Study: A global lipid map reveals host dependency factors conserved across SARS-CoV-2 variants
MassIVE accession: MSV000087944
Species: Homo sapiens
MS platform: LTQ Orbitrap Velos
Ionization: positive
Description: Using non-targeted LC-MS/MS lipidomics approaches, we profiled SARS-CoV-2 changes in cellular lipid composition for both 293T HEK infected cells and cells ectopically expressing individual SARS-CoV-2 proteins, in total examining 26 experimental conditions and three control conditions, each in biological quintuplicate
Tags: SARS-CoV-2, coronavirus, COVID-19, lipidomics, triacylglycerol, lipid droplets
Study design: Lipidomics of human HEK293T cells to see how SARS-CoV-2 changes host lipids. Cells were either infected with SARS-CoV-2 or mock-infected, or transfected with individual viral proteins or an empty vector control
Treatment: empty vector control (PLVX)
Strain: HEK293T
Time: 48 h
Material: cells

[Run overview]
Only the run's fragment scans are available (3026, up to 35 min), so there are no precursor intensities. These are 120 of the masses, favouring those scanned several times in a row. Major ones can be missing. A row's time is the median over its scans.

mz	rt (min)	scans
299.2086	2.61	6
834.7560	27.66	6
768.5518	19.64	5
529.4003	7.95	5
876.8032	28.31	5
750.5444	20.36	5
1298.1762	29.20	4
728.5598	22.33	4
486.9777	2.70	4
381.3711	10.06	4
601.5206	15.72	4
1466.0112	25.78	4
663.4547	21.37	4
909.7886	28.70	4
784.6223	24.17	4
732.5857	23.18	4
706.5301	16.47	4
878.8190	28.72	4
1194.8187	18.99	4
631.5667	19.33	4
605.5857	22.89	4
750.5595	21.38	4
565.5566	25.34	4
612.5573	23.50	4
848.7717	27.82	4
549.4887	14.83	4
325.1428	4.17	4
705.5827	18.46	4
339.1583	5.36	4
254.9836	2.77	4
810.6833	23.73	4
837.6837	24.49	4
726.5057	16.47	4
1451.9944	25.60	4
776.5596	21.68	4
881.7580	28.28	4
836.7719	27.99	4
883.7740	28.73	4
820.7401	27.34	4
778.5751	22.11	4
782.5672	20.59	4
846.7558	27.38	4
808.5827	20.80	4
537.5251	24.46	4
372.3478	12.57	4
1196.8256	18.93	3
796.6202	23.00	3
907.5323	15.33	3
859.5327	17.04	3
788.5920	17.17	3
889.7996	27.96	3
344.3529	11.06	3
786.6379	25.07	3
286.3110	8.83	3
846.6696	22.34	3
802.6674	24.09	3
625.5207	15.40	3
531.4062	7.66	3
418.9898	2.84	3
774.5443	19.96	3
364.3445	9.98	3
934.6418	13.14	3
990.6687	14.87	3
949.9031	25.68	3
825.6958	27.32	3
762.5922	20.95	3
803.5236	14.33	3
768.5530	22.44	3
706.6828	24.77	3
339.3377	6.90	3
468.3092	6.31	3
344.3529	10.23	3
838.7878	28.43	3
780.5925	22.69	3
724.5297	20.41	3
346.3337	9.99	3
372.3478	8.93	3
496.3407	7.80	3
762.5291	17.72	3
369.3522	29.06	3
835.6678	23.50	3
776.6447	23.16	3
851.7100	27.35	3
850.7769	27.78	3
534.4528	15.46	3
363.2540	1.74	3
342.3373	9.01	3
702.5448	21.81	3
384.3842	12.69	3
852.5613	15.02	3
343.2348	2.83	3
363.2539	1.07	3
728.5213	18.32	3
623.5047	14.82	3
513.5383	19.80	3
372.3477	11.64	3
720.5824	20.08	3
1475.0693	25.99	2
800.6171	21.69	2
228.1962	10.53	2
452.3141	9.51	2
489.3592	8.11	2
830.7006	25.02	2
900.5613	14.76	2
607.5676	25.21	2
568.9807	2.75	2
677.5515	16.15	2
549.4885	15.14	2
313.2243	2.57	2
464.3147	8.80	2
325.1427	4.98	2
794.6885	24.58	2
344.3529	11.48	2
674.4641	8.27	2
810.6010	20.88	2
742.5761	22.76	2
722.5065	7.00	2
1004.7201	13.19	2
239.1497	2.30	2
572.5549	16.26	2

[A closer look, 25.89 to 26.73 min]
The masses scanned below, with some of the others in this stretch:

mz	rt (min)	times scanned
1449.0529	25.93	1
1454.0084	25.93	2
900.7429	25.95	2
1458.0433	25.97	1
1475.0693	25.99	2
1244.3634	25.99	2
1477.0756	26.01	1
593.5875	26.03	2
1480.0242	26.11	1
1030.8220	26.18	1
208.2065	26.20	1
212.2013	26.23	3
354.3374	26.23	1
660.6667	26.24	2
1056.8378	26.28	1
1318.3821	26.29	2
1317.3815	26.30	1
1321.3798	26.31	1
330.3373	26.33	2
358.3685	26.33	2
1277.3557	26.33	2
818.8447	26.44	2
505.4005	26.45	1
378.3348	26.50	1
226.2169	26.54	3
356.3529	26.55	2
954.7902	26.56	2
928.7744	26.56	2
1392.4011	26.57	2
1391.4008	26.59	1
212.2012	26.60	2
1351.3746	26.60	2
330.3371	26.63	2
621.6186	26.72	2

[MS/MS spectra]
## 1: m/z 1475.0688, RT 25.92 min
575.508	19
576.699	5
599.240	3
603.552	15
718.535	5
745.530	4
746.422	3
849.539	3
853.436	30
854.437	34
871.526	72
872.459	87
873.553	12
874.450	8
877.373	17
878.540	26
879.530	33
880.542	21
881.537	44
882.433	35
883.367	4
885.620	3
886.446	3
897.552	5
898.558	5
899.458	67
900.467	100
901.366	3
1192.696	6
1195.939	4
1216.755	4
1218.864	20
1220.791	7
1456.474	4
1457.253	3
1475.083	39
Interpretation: Ion formula probably C81H154NO17P2+. A better scan would help confirm this. Much of the strong signal is not assigned to this ion.

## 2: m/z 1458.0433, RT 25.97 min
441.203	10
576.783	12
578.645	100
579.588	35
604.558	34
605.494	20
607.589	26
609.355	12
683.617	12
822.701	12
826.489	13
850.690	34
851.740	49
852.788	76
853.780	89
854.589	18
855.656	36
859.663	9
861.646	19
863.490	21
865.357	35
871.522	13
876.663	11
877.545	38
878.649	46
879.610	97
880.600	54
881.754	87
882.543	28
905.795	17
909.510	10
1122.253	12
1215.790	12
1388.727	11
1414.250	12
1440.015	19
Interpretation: Ion formula probably C81H151O17P2+. This ion alone may not settle the call. Much of the strong signal is not assigned to this ion.

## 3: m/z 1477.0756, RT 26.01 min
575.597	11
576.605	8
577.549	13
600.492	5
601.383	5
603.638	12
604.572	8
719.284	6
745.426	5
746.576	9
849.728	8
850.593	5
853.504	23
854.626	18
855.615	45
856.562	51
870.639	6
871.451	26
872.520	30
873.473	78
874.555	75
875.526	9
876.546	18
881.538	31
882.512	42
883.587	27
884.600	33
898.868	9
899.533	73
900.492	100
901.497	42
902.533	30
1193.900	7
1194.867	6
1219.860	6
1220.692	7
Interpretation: Ion formula probably C81H154NO17P2+. What was isolated is the M+2 isotope of that ion.

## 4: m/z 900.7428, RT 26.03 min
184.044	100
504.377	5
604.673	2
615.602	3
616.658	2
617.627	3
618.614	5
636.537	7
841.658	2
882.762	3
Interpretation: Ion formula probably C52H103NO8P+. A better scan would help confirm this. Estimated probability 0.85.

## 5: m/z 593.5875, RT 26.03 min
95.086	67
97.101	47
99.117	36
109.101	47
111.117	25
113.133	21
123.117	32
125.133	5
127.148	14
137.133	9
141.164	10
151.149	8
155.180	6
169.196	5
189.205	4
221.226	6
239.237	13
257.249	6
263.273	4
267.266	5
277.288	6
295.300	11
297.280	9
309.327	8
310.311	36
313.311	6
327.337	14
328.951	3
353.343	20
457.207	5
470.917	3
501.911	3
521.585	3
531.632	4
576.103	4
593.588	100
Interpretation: Ion formula probably C39H77O3+. This ion alone may not settle the call. Estimated probability 0.53.

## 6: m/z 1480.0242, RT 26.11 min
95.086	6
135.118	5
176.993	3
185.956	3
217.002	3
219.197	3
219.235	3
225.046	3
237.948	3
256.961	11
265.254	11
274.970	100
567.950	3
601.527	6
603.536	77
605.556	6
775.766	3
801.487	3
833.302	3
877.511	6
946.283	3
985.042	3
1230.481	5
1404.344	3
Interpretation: Assigned product ions: 274.970 C3H10NaO9P2+, 135.118 C10H15+, 95.086 C7H11+. C81H150NaO17P2+; most likely C81H150O17P2 as [M+Na]+. No structure assigned. Estimated probability 0.71. Likely class: Glycerophospholipids.

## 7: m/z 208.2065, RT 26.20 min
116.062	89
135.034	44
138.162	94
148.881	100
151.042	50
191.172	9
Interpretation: Ion formula probably C14H26N+. A better scan would help confirm this. Much of the strong signal is not assigned to this ion.

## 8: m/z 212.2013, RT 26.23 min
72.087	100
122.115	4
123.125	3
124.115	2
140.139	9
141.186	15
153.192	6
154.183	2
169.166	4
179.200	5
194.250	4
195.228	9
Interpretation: Ion formula probably C13H26NO+. A better scan would help confirm this. Much of the strong signal is not assigned to this ion.

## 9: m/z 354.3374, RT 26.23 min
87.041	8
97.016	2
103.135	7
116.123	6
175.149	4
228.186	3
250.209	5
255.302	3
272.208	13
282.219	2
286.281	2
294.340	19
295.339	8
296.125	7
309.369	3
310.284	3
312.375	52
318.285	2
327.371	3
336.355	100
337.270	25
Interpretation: Ion formula probably C22H44NO2+. A better scan would help confirm this. Much of the strong signal is not assigned to this ion.

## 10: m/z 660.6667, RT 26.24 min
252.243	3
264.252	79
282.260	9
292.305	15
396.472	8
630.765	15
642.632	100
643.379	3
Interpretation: Ion formula probably C44H86NO2+. A better scan would help confirm this. Much of the strong signal is not assigned to this ion.

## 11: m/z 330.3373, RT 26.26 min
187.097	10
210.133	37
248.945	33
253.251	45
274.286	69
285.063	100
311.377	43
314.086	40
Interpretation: Ion formula probably C20H44NO2+. Much of the strong signal is not assigned to this ion.

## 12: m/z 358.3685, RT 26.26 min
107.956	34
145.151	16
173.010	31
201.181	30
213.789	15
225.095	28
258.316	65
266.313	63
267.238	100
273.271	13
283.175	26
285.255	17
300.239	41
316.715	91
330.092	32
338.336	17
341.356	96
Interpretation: Ion formula probably C22H48NO2+.

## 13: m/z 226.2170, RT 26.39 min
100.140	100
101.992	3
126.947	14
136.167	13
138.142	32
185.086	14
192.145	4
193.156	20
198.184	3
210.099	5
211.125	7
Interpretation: Ion formula probably C14H28NO+. A better scan would help confirm this. Much of the strong signal is not assigned to this ion.

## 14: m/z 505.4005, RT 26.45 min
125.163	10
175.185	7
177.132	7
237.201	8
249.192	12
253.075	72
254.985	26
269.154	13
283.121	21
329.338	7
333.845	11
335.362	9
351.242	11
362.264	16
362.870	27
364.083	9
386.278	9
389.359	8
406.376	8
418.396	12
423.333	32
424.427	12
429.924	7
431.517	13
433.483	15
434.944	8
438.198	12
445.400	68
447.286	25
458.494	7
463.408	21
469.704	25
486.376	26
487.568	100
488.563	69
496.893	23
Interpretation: Ion formula probably C30H53N2O4+. A better scan would help confirm this. Much of the strong signal is not assigned to this ion.

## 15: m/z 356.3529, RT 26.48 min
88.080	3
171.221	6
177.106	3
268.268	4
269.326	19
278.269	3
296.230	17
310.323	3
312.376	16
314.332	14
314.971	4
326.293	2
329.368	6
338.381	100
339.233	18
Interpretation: Ion formula probably C22H46NO2+. Much of the strong signal is not assigned to this ion.

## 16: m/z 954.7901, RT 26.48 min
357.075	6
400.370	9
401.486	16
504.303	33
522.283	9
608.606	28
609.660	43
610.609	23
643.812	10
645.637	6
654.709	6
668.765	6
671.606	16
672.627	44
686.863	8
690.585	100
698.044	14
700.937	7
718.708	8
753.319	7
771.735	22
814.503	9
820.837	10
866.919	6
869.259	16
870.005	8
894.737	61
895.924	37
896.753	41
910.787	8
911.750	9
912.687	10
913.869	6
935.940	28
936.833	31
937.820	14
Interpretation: Ion formula probably C56H109NO8P+. This ion alone may not settle the call.

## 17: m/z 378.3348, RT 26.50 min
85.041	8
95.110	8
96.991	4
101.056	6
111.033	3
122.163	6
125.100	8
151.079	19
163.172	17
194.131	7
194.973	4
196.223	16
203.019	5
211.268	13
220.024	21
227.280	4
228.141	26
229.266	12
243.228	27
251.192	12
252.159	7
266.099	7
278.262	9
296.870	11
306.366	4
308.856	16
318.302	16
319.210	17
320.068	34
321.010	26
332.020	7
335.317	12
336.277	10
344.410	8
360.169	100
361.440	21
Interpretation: The ion is C22H45NNaO2+. This ion alone may not settle the call. Much of the strong signal is not assigned to this ion.

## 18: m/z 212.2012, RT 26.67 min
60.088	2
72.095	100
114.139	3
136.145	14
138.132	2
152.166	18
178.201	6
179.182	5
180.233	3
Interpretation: Ion formula probably C13H26NO+. A better scan would help confirm this. Much of the strong signal is not assigned to this ion.

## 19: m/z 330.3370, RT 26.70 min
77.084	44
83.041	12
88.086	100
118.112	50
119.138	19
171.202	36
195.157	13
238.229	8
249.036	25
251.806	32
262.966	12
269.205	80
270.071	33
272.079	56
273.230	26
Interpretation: Ion formula probably C20H44NO2+. A better scan would help confirm this. Much of the strong signal is not assigned to this ion.

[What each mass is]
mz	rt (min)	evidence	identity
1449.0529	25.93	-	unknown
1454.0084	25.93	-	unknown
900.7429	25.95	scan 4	tentatively C52H103NO8P+
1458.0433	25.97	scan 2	tentatively C81H151O17P2+ (the spectrum may be mixed)
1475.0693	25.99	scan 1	tentatively C81H154NO17P2+ (the spectrum may be mixed)
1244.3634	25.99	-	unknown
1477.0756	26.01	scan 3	perhaps an isotope peak of C81H154NO17P2+
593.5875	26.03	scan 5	tentatively C39H77O3+
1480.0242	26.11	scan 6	probably C81H150O17P2 [M+Na]+
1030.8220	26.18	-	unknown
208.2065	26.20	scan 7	tentatively C14H26N+ (the spectrum may be mixed)
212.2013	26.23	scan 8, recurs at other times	tentatively C13H26NO+ (the spectrum may be mixed) (perhaps background, or a peak's tail)
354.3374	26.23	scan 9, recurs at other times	tentatively C22H44NO2+ (the spectrum may be mixed) (perhaps background, or a peak's tail)
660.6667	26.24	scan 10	tentatively C44H86NO2+ (the spectrum may be mixed)
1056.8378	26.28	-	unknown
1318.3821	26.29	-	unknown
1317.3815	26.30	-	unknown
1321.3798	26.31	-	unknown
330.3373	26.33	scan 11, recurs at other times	tentatively C20H44NO2+ (the spectrum may be mixed) (perhaps background, or a peak's tail)
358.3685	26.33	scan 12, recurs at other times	tentatively C22H48NO2+ (perhaps background, or a peak's tail)
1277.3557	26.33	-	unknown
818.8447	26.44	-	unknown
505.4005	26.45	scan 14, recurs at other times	tentatively C30H53N2O4+ (the spectrum may be mixed) (perhaps background, or a peak's tail)
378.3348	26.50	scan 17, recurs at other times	probably C22H45NNaO2+ (the spectrum may be mixed) (perhaps background, or a peak's tail)
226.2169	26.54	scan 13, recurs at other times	tentatively C14H28NO+ (the spectrum may be mixed) (perhaps background, or a peak's tail)
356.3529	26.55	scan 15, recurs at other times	tentatively C22H46NO2+ (the spectrum may be mixed) (perhaps background, or a peak's tail)
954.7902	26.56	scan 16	tentatively C56H109NO8P+
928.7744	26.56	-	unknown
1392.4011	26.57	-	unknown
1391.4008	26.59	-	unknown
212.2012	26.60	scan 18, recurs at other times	tentatively C13H26NO+ (the spectrum may be mixed) (perhaps background, or a peak's tail)
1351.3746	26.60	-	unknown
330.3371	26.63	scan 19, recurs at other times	tentatively C20H44NO2+ (the spectrum may be mixed) (perhaps background, or a peak's tail)
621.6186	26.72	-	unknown